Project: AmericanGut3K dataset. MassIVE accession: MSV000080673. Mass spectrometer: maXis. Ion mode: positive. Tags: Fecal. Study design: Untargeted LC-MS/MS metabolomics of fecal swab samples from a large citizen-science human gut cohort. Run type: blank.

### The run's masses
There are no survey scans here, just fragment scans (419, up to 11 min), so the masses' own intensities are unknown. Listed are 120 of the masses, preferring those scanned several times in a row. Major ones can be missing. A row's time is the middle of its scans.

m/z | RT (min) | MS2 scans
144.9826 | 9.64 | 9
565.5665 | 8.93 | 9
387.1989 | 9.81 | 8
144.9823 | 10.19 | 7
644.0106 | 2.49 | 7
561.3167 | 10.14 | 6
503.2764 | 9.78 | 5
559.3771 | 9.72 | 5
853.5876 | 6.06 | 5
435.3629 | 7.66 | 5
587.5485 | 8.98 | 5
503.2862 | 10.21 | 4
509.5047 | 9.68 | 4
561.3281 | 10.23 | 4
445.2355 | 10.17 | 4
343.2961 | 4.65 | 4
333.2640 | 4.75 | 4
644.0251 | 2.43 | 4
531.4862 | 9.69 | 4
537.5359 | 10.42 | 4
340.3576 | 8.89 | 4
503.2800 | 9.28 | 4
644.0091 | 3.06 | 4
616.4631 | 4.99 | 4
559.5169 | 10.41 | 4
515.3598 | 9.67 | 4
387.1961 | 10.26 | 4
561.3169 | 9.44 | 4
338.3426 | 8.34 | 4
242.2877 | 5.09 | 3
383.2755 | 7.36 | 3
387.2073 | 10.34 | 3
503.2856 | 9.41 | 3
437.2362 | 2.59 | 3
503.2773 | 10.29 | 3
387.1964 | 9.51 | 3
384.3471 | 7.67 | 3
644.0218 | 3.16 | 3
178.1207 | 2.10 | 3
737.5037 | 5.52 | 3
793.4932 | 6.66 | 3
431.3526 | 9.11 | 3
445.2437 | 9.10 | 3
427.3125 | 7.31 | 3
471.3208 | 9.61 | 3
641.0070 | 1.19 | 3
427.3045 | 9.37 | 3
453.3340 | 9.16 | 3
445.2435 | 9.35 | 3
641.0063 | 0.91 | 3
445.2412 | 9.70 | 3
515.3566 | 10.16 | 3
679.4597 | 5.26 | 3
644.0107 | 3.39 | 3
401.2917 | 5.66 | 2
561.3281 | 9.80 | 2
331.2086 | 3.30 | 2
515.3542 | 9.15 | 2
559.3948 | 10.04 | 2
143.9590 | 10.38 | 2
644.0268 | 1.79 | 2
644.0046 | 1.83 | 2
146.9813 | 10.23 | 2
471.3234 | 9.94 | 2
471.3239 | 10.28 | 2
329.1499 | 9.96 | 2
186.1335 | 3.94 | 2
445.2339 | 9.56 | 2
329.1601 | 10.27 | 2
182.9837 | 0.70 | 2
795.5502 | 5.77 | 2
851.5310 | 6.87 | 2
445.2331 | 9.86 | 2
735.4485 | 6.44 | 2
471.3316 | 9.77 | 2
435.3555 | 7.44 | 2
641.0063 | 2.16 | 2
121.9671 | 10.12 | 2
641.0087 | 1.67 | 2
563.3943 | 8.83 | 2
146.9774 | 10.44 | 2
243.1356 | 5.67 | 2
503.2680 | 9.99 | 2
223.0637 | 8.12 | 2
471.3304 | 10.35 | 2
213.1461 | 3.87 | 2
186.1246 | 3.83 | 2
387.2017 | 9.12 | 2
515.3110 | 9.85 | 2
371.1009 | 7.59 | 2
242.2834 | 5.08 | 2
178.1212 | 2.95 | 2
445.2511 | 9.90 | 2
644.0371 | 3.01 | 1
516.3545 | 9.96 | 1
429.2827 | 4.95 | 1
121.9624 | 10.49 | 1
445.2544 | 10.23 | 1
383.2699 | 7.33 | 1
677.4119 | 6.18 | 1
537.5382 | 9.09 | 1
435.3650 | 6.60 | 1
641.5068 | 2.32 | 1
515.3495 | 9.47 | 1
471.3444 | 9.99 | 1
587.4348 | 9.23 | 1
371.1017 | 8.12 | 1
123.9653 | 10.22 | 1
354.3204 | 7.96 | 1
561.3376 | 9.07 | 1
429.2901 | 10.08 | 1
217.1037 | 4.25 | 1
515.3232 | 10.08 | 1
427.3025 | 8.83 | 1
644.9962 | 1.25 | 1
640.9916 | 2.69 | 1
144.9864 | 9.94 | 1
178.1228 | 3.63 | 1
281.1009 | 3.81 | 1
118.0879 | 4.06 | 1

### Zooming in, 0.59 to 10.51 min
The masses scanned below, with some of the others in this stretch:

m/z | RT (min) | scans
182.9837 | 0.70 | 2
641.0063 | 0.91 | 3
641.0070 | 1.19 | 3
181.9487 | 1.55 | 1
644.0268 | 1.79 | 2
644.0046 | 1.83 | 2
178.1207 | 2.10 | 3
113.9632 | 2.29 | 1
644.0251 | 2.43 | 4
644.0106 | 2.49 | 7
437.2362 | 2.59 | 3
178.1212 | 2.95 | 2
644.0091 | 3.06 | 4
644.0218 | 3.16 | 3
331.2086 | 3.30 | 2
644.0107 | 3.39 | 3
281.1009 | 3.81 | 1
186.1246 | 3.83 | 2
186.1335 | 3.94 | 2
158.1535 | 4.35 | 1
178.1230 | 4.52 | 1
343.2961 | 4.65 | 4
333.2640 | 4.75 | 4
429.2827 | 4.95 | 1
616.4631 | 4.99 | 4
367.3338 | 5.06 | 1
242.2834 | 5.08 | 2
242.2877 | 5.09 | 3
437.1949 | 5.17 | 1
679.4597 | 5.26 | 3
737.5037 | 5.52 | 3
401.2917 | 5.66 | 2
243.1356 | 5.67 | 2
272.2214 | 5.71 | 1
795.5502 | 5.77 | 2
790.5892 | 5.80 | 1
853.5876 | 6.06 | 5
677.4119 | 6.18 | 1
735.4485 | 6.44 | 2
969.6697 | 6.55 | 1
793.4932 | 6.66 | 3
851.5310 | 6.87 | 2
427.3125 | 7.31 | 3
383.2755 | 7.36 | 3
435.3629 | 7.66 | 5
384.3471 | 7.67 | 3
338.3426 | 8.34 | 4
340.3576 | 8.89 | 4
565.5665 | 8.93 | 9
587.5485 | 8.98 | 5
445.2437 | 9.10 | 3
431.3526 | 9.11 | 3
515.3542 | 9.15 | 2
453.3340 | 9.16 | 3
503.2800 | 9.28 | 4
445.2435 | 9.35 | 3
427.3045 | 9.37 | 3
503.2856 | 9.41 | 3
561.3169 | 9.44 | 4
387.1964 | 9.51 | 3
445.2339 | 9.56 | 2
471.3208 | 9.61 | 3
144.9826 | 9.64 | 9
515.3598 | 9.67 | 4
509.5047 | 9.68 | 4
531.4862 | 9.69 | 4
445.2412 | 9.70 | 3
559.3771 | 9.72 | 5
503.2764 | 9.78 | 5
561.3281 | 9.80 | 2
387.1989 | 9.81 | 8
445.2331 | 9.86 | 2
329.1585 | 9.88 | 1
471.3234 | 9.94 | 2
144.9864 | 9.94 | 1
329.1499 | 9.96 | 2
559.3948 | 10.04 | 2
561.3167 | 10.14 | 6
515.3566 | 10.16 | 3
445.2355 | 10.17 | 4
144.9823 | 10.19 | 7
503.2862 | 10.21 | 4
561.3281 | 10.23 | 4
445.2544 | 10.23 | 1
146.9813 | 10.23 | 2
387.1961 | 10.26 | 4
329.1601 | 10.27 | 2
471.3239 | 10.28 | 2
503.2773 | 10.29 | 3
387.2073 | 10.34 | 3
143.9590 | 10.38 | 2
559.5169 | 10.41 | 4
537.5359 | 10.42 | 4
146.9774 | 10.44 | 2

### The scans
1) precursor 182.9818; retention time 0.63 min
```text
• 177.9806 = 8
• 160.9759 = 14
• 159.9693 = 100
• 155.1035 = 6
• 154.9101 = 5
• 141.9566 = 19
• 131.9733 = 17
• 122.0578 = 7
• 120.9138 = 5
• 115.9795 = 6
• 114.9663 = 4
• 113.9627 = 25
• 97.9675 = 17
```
Likely inorganic or metal-containing ion.

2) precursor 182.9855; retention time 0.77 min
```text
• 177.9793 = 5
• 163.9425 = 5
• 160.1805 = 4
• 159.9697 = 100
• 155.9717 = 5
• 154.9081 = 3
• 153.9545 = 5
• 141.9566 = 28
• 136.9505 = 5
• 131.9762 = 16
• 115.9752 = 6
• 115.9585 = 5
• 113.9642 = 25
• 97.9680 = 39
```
Likely inorganic or metal-containing ion.

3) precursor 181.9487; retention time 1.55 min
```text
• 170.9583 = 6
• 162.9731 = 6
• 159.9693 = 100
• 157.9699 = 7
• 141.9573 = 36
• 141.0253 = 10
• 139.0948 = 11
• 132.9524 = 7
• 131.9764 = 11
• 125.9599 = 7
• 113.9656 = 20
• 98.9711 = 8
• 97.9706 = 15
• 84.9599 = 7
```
Likely inorganic or metal-containing ion.

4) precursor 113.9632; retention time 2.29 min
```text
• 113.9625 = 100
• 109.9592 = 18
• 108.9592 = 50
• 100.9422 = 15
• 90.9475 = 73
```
Probably not a sample metabolite as such: iron adduct ion, FeC2H4NO+. This scan alone may not settle the call.

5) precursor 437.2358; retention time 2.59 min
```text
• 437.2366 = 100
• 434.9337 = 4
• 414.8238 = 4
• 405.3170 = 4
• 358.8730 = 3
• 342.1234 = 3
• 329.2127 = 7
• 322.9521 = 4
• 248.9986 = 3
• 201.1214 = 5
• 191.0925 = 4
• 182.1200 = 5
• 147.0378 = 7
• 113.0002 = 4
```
Ion formula probably C18H38NaO10+. This ion alone may not settle the call.

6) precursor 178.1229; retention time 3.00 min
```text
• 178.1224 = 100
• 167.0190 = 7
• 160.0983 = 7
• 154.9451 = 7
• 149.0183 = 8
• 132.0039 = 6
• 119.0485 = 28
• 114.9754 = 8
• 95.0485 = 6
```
Ion formula probably C11H16NO+.

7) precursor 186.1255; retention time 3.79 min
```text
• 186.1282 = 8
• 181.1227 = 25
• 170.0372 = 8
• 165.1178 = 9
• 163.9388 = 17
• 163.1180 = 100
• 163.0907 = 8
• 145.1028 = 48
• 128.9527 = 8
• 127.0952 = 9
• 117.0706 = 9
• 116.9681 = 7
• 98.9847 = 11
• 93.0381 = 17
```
No confident formula. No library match.

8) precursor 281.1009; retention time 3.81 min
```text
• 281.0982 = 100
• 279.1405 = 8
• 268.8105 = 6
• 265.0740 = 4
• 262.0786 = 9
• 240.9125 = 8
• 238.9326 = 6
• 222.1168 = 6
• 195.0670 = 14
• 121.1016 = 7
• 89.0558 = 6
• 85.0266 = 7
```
Ion formula probably C12H18NaO6+. This scan alone may not settle the call.

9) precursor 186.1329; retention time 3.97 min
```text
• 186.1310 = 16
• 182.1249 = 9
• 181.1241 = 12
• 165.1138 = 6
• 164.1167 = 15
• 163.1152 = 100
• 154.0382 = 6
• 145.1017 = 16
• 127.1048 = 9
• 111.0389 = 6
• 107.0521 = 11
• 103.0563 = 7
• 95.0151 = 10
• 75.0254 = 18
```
No confident formula. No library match.

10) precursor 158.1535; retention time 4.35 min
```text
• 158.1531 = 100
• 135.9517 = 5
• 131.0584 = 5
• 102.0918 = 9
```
Ion C9H20NO+, likely [M+H]+ of C9H19NO; structure open.

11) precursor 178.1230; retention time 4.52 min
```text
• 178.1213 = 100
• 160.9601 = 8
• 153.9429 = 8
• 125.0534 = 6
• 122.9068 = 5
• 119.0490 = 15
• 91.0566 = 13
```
The ion is C11H16NO+. This scan alone may not settle the call.

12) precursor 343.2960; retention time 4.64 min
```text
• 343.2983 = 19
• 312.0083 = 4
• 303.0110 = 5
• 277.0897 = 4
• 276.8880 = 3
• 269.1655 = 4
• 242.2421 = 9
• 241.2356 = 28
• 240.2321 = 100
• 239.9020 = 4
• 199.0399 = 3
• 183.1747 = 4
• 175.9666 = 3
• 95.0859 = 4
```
The ion is C19H39N2O3+. Likely class: Carboxylic acids and derivatives. This scan alone may not settle the call.
Peaks: 183.1747 C12H23O+; 240.2321 C15H30NO+; 343.2983 C19H39N2O3+ (precursor)

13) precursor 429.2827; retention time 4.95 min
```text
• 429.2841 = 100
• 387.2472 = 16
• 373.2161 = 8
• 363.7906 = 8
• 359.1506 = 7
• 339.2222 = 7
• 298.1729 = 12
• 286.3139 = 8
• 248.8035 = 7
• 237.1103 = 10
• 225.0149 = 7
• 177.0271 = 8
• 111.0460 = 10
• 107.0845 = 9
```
The ion is C21H42NaO7+. This ion alone may not settle the call.

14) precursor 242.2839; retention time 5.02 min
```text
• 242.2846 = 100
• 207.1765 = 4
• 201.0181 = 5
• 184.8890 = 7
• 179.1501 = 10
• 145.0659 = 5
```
The ion is C16H36N+.

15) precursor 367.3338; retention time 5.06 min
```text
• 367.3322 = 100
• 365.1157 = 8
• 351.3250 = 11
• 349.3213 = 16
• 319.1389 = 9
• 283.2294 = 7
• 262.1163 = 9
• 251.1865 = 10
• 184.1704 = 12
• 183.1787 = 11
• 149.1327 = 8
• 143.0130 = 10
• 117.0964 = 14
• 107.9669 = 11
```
Ion formula probably C22H43N2O2+. This scan alone may not settle the call.

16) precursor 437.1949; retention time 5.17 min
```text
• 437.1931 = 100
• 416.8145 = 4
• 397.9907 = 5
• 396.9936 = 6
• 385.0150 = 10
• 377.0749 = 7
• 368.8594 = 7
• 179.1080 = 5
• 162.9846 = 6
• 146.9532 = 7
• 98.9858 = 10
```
Ion formula probably C24H30NaO6+. This scan alone may not settle the call.

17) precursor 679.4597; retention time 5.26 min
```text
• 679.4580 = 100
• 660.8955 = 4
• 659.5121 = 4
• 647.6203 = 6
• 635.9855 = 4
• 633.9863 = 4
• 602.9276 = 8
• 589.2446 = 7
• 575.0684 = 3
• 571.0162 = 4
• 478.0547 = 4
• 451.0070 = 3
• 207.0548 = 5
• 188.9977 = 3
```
Ion formula probably C33H68NaO12+. This ion alone may not settle the call.

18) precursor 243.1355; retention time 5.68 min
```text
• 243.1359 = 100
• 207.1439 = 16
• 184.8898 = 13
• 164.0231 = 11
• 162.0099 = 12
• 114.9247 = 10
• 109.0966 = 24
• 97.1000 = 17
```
Ion formula probably C14H20NaO2+. This scan alone may not settle the call.

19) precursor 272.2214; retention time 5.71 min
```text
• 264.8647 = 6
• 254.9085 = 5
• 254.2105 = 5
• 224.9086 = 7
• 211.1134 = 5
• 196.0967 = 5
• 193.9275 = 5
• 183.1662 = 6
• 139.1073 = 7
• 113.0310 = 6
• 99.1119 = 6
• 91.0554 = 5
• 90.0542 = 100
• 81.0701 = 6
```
Ion C15H30NO3+, likely [M+H]+ of C15H29NO3; structure open.
Peaks: 81.0701 C6H9+; 90.0542 C3H8NO2+; 254.2105 C15H28NO2+ (H2O lost)
Structure candidates for C15H29NO3 [M+H]+, most likely first: N-Dodecanoyl-N-methylglycine, CCCCCCCCCCCC(=O)N(C)CC(=O)O: 13%; 2-(dodecanoylamino)propanoic acid, CCCCCCCCCCCC(=O)NC(C)C(=O)O: 8%; not listed: 79%

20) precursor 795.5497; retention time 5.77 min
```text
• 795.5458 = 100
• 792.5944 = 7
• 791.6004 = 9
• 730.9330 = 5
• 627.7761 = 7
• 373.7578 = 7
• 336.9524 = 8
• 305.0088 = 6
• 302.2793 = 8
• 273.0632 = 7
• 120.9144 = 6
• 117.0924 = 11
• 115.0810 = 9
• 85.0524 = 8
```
Ion formula probably C39H80NaO14+. This ion alone may not settle the call.

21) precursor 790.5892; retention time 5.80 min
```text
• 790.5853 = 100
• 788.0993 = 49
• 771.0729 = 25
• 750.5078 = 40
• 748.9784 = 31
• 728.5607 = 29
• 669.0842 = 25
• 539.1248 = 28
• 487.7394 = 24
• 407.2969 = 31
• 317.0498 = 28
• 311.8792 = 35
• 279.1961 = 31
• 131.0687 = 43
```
Ion formula probably C39H84NO14+. This scan alone may not settle the call. Much of the strong signal is not assigned to this ion.

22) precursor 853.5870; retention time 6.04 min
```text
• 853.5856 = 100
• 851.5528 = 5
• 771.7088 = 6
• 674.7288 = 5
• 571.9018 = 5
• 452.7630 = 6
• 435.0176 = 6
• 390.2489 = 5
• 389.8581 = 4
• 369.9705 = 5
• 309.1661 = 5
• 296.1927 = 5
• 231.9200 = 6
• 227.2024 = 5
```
Ion formula probably C42H86NaO15+. This ion alone may not settle the call.

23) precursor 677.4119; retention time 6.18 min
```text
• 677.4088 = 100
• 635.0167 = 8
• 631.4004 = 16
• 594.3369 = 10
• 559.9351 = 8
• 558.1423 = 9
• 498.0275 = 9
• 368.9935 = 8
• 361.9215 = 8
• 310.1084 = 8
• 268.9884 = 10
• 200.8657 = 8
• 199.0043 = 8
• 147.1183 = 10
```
Ion formula probably C34H61O13+. This scan alone may not settle the call.

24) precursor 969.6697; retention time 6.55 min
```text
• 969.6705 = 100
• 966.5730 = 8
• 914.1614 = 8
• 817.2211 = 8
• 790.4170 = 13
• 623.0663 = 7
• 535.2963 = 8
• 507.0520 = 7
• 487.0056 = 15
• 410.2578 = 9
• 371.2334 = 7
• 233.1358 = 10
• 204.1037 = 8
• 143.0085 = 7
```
The ion is C48H98NaO17+. This ion alone may not settle the call.

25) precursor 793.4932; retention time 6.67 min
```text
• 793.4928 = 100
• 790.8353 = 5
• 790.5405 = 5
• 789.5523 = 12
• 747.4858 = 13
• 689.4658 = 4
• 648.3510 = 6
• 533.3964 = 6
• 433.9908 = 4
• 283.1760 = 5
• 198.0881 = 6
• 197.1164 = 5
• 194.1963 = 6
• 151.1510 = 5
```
The ion is C38H74NaO15+. This ion alone may not settle the call.

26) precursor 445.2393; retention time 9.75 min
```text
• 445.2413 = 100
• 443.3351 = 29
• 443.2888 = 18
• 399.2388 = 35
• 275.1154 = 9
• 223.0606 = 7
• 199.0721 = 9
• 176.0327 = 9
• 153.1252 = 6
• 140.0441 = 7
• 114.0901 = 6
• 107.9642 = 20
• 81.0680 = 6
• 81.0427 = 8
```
Ion formula probably C27H30FN4O+. This scan alone may not settle the call.

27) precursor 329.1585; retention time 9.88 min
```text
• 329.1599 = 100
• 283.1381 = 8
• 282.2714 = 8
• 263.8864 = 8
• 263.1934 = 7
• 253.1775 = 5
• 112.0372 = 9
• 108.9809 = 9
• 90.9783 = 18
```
Ion formula probably C15H22N4NaO3+.

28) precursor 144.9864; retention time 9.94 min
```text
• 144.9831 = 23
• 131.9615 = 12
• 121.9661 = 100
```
Likely inorganic or metal-containing ion.

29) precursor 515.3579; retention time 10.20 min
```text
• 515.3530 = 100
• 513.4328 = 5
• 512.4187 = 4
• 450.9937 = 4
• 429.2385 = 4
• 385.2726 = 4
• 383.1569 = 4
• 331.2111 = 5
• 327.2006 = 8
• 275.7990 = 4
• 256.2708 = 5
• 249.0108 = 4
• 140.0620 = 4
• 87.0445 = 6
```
Ion formula probably C28H51O8+. This scan alone may not settle the call.

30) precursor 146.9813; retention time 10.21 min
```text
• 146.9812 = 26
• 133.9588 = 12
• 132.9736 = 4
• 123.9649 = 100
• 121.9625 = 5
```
Likely inorganic or metal-containing ion.

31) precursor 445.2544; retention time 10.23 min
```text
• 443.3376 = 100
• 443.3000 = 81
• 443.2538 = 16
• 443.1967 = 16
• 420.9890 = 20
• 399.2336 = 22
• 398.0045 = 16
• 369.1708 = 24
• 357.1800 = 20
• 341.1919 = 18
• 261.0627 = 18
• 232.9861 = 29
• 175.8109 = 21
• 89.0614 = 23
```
Ion formula probably C24H38NaO6+. This scan alone may not settle the call.

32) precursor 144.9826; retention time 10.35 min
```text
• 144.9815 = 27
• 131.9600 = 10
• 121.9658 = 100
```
Ion formula probably C2H7ClO3P+. This scan alone may not settle the call. Much of the strong signal is not assigned to this ion.

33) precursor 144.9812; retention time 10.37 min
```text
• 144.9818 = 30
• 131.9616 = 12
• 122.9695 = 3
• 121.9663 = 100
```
Likely inorganic or metal-containing ion.

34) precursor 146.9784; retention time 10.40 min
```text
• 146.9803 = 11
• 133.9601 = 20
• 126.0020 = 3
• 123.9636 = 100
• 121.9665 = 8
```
Likely inorganic or metal-containing ion.

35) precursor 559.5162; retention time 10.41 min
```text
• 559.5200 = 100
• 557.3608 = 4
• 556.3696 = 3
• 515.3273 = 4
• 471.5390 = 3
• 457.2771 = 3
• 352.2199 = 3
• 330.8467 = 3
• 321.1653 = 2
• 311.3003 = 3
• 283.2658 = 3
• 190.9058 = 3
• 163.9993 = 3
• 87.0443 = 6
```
Ion formula probably C34H68N2NaO2+. This ion alone may not settle the call.

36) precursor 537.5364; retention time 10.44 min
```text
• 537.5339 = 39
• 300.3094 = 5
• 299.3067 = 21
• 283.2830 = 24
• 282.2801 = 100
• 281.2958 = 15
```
Tentatively N-[2-(hexadecanoylamino)ethyl]hexadecanamide, CCCCCCCCCCCCCCCC(=O)NCCNC(=O)CCCCCCCCCCCCCCC or a related isomer (C34H68N2O2, [M+H]+).
Peaks: 281.2958 C18H37N2+; 282.2801 C18H36NO+; 299.3067 C18H39N2O+; 537.5339 C34H69N2O2+ (precursor)

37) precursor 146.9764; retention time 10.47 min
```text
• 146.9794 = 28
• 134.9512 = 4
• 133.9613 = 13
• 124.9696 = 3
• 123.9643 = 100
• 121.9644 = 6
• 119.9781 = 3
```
Likely inorganic or metal-containing ion.

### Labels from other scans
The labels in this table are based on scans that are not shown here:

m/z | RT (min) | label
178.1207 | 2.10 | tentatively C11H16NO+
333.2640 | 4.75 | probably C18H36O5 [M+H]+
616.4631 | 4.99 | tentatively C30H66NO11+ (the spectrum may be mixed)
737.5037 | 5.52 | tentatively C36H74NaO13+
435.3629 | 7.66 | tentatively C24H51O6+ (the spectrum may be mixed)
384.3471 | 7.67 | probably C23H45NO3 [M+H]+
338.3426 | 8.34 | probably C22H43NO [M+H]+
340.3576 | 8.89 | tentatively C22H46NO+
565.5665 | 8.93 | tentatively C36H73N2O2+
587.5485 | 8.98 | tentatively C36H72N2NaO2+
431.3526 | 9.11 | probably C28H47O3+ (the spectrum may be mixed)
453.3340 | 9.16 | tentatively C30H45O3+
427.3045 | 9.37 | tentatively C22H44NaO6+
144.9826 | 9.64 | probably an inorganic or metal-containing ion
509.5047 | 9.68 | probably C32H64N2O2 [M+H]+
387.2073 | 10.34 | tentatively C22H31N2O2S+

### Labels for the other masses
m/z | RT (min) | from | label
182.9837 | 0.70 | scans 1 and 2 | probably an inorganic or metal-containing ion
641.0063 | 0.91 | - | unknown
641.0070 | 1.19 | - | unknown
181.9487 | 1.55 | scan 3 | probably an inorganic or metal-containing ion
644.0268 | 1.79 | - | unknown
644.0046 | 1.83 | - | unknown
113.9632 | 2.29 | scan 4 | probably an iron adduct ion
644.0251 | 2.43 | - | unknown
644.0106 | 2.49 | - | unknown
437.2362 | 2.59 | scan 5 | tentatively C18H38NaO10+
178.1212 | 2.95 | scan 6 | tentatively C11H16NO+
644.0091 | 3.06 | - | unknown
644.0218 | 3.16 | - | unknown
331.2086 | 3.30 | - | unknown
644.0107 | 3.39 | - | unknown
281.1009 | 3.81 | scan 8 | tentatively C12H18NaO6+
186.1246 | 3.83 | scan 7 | unknown
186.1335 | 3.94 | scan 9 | unknown
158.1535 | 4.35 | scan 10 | probably C9H19NO [M+H]+
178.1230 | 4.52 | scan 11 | probably C11H16NO+
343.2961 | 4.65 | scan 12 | probably C19H39N2O3+
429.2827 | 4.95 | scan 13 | probably C21H42NaO7+
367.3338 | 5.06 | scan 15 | tentatively C22H43N2O2+
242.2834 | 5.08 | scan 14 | probably C16H36N+
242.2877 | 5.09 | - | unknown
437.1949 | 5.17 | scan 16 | tentatively C24H30NaO6+
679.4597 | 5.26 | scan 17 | tentatively C33H68NaO12+
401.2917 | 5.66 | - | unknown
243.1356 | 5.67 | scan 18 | tentatively C14H20NaO2+
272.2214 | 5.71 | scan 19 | probably C15H29NO3 [M+H]+
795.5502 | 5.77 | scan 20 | tentatively C39H80NaO14+
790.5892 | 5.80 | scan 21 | tentatively C39H84NO14+ (the spectrum may be mixed)
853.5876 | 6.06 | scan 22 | tentatively C42H86NaO15+
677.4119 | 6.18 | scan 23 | tentatively C34H61O13+
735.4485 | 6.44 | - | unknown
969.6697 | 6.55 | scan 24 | probably C48H98NaO17+
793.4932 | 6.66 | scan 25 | probably C38H74NaO15+
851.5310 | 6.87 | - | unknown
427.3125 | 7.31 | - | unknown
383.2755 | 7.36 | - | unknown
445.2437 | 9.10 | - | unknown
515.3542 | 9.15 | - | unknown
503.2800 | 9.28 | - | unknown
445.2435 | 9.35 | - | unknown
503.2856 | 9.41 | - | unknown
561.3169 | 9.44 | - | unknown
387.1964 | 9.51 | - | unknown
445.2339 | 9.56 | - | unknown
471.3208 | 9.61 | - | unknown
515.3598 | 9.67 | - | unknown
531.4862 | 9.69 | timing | probably [M+Na]+ of the molecule that gives 509.5047 (C32H64N2O2)
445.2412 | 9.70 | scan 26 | tentatively C27H30FN4O+
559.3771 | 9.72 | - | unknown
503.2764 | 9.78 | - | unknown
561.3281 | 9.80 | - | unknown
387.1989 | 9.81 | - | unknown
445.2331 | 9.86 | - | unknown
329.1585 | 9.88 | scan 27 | tentatively C15H22N4NaO3+
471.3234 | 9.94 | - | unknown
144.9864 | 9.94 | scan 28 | probably an inorganic or metal-containing ion
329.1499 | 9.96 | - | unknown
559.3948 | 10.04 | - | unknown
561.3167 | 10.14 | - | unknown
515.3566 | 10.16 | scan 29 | tentatively C28H51O8+
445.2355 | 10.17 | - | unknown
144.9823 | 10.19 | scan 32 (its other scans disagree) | tentatively C2H7ClO3P+ (the spectrum may be mixed)
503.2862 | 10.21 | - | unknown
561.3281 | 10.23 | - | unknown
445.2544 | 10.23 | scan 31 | tentatively C24H38NaO6+
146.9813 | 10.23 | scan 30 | probably an inorganic or metal-containing ion
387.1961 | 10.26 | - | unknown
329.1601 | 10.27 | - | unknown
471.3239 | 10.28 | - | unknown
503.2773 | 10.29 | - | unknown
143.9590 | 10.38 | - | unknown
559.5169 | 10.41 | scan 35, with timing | probably [M+Na]+ of the molecule that gives 537.5359 (tentatively N-[2-(hexadecanoylamino)ethyl]hexadecanamide or an isomer), usually a lab contaminant
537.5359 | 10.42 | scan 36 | tentatively N-[2-(hexadecanoylamino)ethyl]hexadecanamide or an isomer, C34H68N2O2 [M+H]+, usually a lab contaminant
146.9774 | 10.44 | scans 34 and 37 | probably an inorganic or metal-containing ion

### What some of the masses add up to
- At 9.68 min, 2 masses probably come from one molecule, C32H64N2O2: 509.5047 [M+H]+ and 531.4862 [M+Na]+.
- At 10.42 min, 2 masses probably come from one molecule, tentatively N-[2-(hexadecanoylamino)ethyl]hexadecanamide or an isomer (C34H68N2O2), usually a lab contaminant: 537.5359 [M+H]+ and 559.5169 [M+Na]+.